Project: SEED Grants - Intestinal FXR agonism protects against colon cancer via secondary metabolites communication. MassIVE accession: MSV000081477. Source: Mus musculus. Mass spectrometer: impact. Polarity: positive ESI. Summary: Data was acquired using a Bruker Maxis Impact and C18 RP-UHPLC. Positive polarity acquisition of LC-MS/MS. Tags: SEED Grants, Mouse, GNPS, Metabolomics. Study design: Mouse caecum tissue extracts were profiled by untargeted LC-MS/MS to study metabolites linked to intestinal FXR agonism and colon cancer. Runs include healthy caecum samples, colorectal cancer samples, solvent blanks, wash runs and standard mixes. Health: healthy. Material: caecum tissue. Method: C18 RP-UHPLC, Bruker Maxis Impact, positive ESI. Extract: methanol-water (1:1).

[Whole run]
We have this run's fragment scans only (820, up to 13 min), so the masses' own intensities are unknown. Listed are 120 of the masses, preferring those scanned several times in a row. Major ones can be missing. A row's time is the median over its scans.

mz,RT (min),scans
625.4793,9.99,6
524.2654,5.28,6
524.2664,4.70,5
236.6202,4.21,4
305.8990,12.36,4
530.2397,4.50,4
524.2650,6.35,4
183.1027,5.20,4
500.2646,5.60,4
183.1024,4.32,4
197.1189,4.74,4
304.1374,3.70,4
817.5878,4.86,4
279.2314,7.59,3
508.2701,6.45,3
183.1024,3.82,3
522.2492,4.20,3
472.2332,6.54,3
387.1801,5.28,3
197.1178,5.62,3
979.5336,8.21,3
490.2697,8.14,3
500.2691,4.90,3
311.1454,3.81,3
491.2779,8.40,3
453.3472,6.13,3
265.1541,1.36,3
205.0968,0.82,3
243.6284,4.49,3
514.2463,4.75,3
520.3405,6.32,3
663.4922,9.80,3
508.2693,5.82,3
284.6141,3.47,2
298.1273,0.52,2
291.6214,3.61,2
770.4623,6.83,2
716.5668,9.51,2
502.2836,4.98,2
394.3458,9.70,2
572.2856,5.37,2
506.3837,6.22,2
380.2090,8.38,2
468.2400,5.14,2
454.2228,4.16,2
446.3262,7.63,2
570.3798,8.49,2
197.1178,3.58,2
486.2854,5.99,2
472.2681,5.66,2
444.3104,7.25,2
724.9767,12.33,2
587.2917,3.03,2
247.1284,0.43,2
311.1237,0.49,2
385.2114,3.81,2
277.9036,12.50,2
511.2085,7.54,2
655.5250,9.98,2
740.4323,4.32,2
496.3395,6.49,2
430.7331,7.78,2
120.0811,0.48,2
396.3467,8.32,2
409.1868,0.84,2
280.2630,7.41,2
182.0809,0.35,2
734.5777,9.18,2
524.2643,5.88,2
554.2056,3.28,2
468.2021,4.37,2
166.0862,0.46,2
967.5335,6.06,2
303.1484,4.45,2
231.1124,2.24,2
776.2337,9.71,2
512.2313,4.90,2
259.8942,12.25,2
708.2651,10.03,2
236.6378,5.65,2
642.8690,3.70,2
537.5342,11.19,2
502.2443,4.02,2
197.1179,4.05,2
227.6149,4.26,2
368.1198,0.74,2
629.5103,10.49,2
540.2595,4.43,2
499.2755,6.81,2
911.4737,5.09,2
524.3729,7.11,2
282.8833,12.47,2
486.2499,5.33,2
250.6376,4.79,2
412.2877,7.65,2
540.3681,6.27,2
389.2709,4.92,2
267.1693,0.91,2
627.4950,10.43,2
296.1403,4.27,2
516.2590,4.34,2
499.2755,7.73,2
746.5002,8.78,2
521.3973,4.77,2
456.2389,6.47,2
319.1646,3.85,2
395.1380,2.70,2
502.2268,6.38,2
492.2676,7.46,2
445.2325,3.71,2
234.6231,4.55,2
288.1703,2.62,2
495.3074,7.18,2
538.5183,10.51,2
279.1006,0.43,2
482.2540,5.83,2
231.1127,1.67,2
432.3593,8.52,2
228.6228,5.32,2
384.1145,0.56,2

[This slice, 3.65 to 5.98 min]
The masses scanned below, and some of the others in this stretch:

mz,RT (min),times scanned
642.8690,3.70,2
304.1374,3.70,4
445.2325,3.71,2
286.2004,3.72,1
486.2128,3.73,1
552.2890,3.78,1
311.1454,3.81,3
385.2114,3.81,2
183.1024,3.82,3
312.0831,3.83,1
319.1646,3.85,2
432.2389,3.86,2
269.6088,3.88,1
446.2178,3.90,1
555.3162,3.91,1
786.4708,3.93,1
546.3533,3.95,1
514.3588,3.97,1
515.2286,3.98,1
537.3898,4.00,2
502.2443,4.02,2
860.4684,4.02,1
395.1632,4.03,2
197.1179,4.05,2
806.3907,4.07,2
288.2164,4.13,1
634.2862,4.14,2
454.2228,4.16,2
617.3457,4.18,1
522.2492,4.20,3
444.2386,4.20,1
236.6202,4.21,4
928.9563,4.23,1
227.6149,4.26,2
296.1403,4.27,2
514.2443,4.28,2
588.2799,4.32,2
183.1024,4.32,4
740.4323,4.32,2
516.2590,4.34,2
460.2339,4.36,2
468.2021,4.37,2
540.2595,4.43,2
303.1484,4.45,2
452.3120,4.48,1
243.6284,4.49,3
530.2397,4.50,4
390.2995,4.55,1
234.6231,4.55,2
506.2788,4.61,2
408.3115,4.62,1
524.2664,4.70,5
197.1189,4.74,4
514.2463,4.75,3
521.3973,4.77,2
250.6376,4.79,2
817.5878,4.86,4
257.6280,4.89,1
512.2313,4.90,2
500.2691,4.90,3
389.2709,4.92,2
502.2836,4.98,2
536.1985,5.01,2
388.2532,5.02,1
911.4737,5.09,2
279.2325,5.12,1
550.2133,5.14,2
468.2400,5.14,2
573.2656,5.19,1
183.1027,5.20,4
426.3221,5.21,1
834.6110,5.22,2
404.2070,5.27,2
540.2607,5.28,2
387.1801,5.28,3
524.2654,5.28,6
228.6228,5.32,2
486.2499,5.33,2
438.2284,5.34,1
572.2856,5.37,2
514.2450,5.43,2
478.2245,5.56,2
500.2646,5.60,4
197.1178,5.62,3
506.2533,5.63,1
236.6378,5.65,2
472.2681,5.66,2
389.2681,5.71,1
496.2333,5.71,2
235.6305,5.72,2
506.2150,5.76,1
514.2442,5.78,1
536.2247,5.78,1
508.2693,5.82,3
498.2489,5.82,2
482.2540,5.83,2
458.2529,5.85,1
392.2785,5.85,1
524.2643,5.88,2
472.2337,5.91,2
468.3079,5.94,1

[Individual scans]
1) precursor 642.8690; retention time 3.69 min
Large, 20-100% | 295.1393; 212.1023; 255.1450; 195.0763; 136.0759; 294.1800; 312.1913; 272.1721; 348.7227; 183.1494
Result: Fragments with one fitting formula: 136.0759 C8H10NO+. Possible markers: 136.0759 (tyrosine immonium). No confident formula. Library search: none.

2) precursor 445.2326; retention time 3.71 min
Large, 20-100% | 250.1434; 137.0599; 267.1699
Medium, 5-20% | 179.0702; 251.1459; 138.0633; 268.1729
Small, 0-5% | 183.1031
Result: Tentatively JBIR-94, COc1cc(CCC(=O)NCCCCNC(=O)CCc2ccc(O)c(OC)c2)ccc1O (C24H32N2O6, [M+H]+). Likely class: Phenols.
Possible structures for C24H32N2O6 [M+H]+ (probability): JBIR-94, COc1cc(CCC(=O)NCCCCNC(=O)CCc2ccc(O)c(OC)c2)ccc1O: 0.67 | not listed: 0.33
Peak formulas, by exact mass: 137.0599 = C8H9O2+ | 179.0702 = C10H11O3+ | 250.1434 = C14H20NO3+ | 267.1699 = C14H23N2O3+

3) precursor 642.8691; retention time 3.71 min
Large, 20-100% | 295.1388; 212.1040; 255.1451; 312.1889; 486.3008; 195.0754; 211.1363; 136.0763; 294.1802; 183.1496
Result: Fragments with one fitting formula: 136.0763 C8H10NO+. Possible markers: 136.0763 (tyrosine immonium). No confident formula. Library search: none.

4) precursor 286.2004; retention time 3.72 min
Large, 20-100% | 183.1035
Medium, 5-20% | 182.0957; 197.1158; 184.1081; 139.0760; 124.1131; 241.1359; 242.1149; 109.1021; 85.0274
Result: Best ion formula, uncertain: C15H28NO4+.

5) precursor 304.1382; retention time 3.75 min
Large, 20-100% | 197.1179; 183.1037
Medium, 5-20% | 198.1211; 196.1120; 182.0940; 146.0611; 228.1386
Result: Candidate ion formulas, none certain: C13H22NO7+ 0.26. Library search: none.

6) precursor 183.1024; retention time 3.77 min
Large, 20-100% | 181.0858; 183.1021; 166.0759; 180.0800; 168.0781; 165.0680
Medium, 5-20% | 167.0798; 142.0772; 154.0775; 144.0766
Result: Neutral losses: NH3 to 166.0759. No confident formula. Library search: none.

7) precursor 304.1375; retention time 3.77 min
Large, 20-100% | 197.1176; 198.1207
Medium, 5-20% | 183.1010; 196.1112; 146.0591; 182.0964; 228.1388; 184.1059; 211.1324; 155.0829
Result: Candidate ion formulas, none certain: C13H22NO7+ 0.12. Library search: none.

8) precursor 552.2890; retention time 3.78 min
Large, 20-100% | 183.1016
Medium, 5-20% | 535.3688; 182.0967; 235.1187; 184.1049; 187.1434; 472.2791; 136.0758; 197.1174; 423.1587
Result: Fragments with one fitting formula: 136.0758 C8H10NO+. No confident formula. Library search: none.

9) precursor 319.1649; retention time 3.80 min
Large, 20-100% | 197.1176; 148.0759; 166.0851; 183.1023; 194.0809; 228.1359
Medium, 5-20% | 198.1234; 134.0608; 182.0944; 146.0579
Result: C17H23N2O4+; most likely C17H22N2O4 as [M+H]+. No structure assigned. A better scan would help confirm this.
Peak formulas, by exact mass: 134.0608 = C8H8NO+ | 148.0759 = C9H10NO+ | 194.0809 = C10H12NO3+ | 197.1176 = C11H17O3+

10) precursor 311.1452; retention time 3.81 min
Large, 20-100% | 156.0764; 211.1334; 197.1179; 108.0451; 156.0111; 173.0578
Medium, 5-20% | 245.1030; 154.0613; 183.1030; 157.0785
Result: The ion at 156.0764 would be the monomer if this is a proton-bound dimer. Fragments with one fitting formula: 156.0764 C6H10N3O2+, 154.0613 C6H8N3O2+. No confident formula. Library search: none.

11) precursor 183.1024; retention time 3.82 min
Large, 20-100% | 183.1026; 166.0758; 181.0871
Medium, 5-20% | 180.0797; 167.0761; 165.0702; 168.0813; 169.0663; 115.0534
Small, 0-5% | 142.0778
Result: Neutral losses: NH3 to 166.0758. No confident formula. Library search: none.

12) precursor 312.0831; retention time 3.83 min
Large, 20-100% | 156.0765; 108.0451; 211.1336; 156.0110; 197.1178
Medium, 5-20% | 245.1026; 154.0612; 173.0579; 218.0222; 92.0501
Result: Fragments with one fitting formula: 156.0765 C6H10N3O2+, 154.0612 C6H8N3O2+, 92.0501 C6H6N+. No confident formula. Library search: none.

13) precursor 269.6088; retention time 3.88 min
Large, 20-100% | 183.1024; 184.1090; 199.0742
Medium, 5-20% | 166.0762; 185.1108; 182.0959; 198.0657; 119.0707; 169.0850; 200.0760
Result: No confident formula. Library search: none.

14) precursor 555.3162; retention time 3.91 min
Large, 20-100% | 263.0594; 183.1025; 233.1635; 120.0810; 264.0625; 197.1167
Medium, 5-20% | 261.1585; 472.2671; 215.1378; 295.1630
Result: Fragments with one fitting formula: 120.0810 C8H10N+. Possible markers: 120.0810 (phenylalanine immonium). No confident formula. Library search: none.

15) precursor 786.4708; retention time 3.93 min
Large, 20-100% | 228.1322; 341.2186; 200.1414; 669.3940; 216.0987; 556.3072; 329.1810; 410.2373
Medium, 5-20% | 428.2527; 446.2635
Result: C35H64N9O11+; most likely C35H63N9O11 as [M+H]+. No structure assigned.

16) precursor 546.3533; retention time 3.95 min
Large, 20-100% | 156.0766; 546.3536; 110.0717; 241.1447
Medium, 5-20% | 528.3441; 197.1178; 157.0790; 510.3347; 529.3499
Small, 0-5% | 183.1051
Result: C30H48N3O6+; most likely C30H47N3O6 as [M+H]+. No structure assigned. Likely class: Steroids and steroid derivatives.
Possible structures for C30H47N3O6 [M+H]+ (probability): CC(CCC(=O)O)C1CCC2C3C(O)CC4CC(NC(Cc5cnc[nH]5)C(=O)O)CCC4(C)C3CC(O)C12C: 0.27 | His-bMCA, CC(CCC(=O)NC(Cc1cnc[nH]1)C(=O)O)C1CCC2C3C(O)C(O)C4CC(O)CCC4(C)C3CCC12C (in silico): 0.06 | not listed: 0.67
Peak formulas, by exact mass: 110.0717 = C5H8N3+ | 156.0766 = C6H10N3O2+ | 197.1178 = C11H17O3+ | 528.3441 = C30H46N3O5+ (H2O lost) | 546.3536 = C30H48N3O6+ precursor

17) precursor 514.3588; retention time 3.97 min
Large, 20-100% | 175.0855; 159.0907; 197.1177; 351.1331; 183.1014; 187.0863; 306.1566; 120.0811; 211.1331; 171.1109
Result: C25H48N5O6+; most likely C25H47N5O6 as [M+H]+. No structure assigned. A better scan would help confirm this.
Peak formulas, by exact mass: 120.0811 = C8H10N+ | 159.0907 = C10H11N2+ | 175.0855 = C8H9N5+• | 187.0863 = C11H11N2O+ | 197.1177 = C11H17O3+ | 211.1331 = C12H19O3+

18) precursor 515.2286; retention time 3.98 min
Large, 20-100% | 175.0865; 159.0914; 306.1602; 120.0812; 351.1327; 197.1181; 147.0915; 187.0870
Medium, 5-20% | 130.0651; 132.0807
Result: [M+H]+ of C29H30N4O5; probably NC(Cc1ccccc1)C(=O)NC(Cc1c[nH]c2ccccc12)C(=O)NC(Cc1ccc(O)cc1)C(=O)O or a near isomer. Likely class: Polypeptides.
Peak formulas, by exact mass: 120.0812 = C8H10N+ | 130.0651 = C9H8N+ | 132.0807 = C9H10N+ | 147.0915 = C9H11N2+ | 159.0914 = C10H11N2+ | 175.0865 = C10H11N2O+ | 187.0870 = C11H11N2O+ | 197.1181 = C11H17O3+ | 306.1602 = C19H20N3O+ | 351.1327 = C20H19N2O4+

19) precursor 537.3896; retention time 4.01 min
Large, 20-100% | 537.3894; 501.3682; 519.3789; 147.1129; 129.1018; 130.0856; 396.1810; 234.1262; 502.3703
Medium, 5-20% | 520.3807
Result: C30H53N2O6+; most likely C30H52N2O6 as [M+H]+. No structure assigned. Likely class: Steroids and steroid derivatives.
Peak formulas, by exact mass: 129.1018 = C6H13N2O+ | 130.0856 = C6H12NO2+ | 147.1129 = C6H15N2O2+ | 501.3682 = C30H49N2O4+ (2 H2O lost) | 519.3789 = C30H51N2O5+ (H2O lost) | 537.3894 = C30H53N2O6+ precursor

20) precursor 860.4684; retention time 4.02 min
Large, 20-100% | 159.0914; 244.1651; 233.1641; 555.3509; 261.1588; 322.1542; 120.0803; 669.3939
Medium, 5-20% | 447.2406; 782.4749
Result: Fragments with one fitting formula: 159.0914 C10H11N2+, 120.0803 C8H10N+. Possible markers: 159.0914 (tryptophan immonium), 120.0803 (phenylalanine immonium). No confident formula. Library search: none.

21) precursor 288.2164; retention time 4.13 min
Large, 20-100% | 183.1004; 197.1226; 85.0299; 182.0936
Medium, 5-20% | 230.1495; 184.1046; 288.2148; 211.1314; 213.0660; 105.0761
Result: Best ion formula, uncertain: C15H30NO4+. Much of the strong signal is not assigned to this ion.

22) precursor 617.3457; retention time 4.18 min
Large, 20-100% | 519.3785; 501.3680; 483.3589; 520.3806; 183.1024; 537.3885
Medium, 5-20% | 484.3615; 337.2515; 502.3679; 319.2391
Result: C30H53N2O9S+; most likely C30H52N2O9S as [M+H]+. No structure assigned. Likely class: Steroids and steroid derivatives.
Possible structures for C30H52N2O9S [M+H]+ (probability): CC(CCC(=O)NC(CCCCN)C(=O)O)C1CCC2C3C(O)CC4CC(OS(=O)(=O)O)CCC4(C)C3CC(O)C12C (in silico): 0.11 | not listed: 0.89
Peak formulas, by exact mass: 319.2391 = C19H31N2O2+ | 519.3785 = C30H51N2O5+ (H2O4S lost) | 537.3885 = C30H53N2O6+ (SO3 lost)

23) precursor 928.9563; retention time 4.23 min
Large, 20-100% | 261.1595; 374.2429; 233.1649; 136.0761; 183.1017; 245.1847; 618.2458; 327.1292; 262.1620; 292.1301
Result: Fragments with one fitting formula: 136.0761 C8H10NO+. Possible markers: 136.0761 (tyrosine immonium). No confident formula. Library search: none.

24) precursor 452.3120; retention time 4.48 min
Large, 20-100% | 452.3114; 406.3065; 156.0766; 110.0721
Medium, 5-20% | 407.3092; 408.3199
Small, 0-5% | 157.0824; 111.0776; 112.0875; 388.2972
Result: Level 3: related to FA 18:2 amide of histidine, with +H2O2 (+34.0055 Da). (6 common, 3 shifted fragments) Ion C24H42N3O5+, neutral C24H41N3O5. The scaffold is a hypothesis.
Peak formulas, by exact mass: 110.0721 = C5H8N3+ | 112.0875 = C5H10N3+ | 156.0766 = C6H10N3O2+ | 406.3065 = C23H40N3O3+ (CH2O2 lost) | 452.3114 = C24H42N3O5+ precursor

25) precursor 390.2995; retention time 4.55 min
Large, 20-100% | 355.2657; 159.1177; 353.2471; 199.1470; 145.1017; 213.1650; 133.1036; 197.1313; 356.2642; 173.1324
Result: The ion is C24H40NO3+.

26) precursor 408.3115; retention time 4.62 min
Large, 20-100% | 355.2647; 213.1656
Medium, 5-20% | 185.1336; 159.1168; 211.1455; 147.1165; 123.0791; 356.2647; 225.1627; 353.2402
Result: Best ion formula, uncertain: C24H42NO4+.

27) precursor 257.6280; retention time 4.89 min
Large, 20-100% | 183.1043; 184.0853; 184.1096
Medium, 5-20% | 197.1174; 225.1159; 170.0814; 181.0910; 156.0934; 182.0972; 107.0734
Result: No confident formula. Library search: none.

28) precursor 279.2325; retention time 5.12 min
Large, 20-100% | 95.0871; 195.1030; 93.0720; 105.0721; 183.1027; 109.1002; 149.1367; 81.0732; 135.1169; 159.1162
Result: Best ion formula, uncertain: C18H31O2+. Much of the strong signal is not assigned to this ion.

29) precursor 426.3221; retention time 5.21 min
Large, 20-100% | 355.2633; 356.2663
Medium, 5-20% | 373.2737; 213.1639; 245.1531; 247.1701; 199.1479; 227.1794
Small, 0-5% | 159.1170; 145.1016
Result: C24H40O5, [M+NH4]+: cholic acid or an isomer (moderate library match). CC(CCC(=O)O)C1CCC2C3C(O)CC4CC(O)CCC4(C)C3CC(O)C12C. Belongs to Lipids and lipid-like molecules / Steroids and steroid derivatives.
Peak formulas, by exact mass: 145.1016 = C11H13+ | 159.1170 = C12H15+ | 199.1479 = C15H19+ | 213.1639 = C16H21+ | 227.1794 = C17H23+ | 355.2633 = C24H35O2+ | 373.2737 = C24H37O3+ (2 H2O + NH3 lost)

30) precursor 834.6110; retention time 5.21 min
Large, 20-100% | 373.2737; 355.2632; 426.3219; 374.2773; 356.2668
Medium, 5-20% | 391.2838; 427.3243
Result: Comes out with scan 29, and the two masses fit one molecule, C24H40O5, as [M+NH4]+ there and [2M+NH4]+ here. So this ion is probably C48H84NO10+.
Peak formulas, by exact mass: 355.2632 = C24H35O2+ | 373.2737 = C24H37O3+ | 391.2838 = C24H39O4+ | 426.3219 = C24H44NO5+

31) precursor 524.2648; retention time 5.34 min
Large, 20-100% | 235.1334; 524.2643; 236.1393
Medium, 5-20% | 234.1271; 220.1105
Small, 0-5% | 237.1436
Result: Best ion formula, uncertain: C30H38NO7+. A better scan would help confirm this.
Peak formulas, by exact mass: 234.1271 = C17H16N+ | 235.1334 = C14H19O3+ | 524.2643 = C30H38NO7+ precursor

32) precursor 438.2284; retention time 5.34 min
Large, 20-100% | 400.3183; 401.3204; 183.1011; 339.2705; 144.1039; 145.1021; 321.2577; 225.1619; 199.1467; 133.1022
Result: No confident formula. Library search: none.

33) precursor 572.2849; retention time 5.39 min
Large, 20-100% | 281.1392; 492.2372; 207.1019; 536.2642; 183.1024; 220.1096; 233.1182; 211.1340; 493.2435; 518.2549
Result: Neutral losses: 2 H2O to 536.2642, 3 H2O to 518.2549. No confident formula. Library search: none.

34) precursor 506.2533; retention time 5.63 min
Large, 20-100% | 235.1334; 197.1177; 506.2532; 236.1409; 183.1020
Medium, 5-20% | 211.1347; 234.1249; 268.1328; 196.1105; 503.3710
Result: Best ion formula, uncertain: C30H36NO6+.
Peak formulas, by exact mass: 197.1177 = C11H17O3+ | 211.1347 = C15H17N+• | 234.1249 = C14H18O3+• | 235.1334 = C14H19O3+ | 236.1409 = C14H20O3+• | 268.1328 = C17H18NO2+ | 506.2532 = C30H36NO6+ precursor

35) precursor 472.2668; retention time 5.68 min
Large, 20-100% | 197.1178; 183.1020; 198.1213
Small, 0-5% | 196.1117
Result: Best ion formula, uncertain: C27H38NO6+. A better scan would help confirm this.
Possible structures for C27H34O6 [M+NH4]+ (probability): C=C1CCC2C(C)(CO)C(O)CCC2(C)C1CC=C1C(=O)OCC1OC(=O)c1ccccc1: 0.15 | not listed: 0.85
Peak formulas, by exact mass: 196.1117 = C14H14N+ | 197.1178 = C11H17O3+

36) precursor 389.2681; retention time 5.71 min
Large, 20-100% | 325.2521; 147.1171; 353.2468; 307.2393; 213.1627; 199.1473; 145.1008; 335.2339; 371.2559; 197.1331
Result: The ion is C24H37O4+. Likely class: Steroids and steroid derivatives.
Peak formulas, by exact mass: 145.1008 = C11H13+ | 147.1171 = C11H15+ | 197.1331 = C15H17+ | 199.1473 = C15H19+ | 325.2521 = C23H33O+ (CH2O2 + H2O lost) | 353.2468 = C24H33O2+ (2 H2O lost)

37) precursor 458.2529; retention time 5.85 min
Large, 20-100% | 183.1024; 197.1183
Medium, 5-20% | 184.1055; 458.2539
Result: Best ion formula, uncertain: C26H36NO6+. A better scan would help confirm this.

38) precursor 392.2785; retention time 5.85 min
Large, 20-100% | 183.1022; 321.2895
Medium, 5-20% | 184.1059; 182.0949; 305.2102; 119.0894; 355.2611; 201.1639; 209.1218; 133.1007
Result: Best ion formula, uncertain: C23H38NO4+.
Peak formulas, by exact mass: 133.1007 = C10H13+ | 201.1639 = C15H21+ | 305.2102 = C19H29O3+ (C4H9NO lost)

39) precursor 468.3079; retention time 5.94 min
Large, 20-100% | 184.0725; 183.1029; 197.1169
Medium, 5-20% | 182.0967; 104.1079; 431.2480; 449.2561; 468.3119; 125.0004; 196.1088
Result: lysophosphatidylcholine; LPC 14:0; C22H46NO7P; [M+H]+.
Peak formulas, by exact mass: 104.1079 = C5H14NO+ | 125.0004 = C2H6O4P+ | 182.0967 = C13H12N+ | 184.0725 = C5H15NO4P+ | 196.1088 = C7H19NO3P+ | 197.1169 = C11H17O3+ | 468.3119 = C22H47NO7P+ precursor

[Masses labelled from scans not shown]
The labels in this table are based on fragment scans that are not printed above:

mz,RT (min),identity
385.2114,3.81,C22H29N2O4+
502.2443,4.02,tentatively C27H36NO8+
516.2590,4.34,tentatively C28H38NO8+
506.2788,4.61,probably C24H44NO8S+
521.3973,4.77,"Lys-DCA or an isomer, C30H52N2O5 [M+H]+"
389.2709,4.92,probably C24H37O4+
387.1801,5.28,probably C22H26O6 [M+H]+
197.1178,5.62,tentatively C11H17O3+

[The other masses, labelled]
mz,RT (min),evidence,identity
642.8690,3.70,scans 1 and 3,no label
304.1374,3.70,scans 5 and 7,no label
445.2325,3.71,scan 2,"tentatively JBIR-94, C24H32N2O6 [M+H]+"
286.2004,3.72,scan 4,tentatively C15H28NO4+
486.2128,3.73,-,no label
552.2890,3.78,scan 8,no label
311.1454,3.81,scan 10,no label
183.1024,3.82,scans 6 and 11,no label
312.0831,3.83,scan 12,no label
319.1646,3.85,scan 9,probably C17H22N2O4 [M+H]+
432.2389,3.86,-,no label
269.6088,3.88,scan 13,no label
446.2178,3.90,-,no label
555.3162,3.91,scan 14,no label
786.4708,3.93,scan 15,probably C35H63N9O11 [M+H]+
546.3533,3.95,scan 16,probably C30H47N3O6 [M+H]+
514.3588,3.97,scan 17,probably C25H47N5O6 [M+H]+
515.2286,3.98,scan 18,"likely NC(Cc1ccccc1)C(=O)NC(Cc1c[nH]c2ccccc12)C(=O)NC(Cc1ccc(O)cc1)C(=O)O or an isomer, C29H30N4O5 [M+H]+"
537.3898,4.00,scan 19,probably C30H52N2O6 [M+H]+
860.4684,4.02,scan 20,no label
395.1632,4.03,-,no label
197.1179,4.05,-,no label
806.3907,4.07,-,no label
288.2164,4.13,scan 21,tentatively C15H30NO4+ (the spectrum may be mixed)
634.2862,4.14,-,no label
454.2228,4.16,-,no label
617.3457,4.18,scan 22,probably C30H52N2O9S [M+H]+
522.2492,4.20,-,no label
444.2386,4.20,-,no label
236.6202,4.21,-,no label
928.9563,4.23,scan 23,no label
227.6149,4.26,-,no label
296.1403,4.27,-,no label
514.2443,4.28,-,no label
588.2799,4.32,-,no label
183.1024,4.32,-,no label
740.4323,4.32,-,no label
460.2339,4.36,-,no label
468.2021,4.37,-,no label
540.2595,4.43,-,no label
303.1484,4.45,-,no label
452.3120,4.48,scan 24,C24H42N3O5+
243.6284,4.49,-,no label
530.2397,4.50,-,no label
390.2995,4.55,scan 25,probably C24H40NO3+
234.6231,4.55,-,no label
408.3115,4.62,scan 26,tentatively C24H42NO4+
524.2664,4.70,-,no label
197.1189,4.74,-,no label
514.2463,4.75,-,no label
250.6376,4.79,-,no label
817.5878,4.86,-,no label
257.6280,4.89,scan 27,no label
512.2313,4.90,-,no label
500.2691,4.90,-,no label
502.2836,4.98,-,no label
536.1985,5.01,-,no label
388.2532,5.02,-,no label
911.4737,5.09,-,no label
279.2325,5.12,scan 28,tentatively C18H31O2+ (the spectrum may be mixed)
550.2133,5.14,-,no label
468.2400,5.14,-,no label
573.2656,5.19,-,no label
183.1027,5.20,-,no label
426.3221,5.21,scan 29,"tentatively cholic acid or an isomer, C24H40O5 [M+NH4]+"
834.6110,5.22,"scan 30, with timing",probably [2M+NH4]+ of the molecule that gives 426.3221 (tentatively cholic acid or an isomer)
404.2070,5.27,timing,probably [M+NH4]+ of the molecule that gives 387.1801 (C22H26O6)
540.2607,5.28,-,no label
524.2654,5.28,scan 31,tentatively C30H38NO7+
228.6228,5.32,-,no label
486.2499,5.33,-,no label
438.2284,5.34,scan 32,no label
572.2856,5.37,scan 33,no label
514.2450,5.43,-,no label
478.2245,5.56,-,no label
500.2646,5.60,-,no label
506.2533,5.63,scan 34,tentatively C30H36NO6+
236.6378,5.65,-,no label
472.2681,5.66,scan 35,tentatively C27H38NO6+
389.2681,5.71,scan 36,C24H37O4+
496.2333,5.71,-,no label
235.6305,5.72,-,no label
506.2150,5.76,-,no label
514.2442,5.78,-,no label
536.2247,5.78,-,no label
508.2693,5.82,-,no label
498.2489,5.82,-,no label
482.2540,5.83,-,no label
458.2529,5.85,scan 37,tentatively C26H36NO6+
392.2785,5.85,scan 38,tentatively C23H38NO4+
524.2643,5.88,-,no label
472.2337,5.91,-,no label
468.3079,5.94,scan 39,"LPC 14:0, C22H46NO7P [M+H]+"

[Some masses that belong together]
- At 5.21 min, 2 masses probably come from one molecule, tentatively cholic acid or an isomer (C24H40O5): 426.3221 [M+NH4]+ and 834.6110 [2M+NH4]+.
- At 5.28 min, 2 masses probably come from one molecule, C22H26O6: 387.1801 [M+H]+ and 404.2070 [M+NH4]+.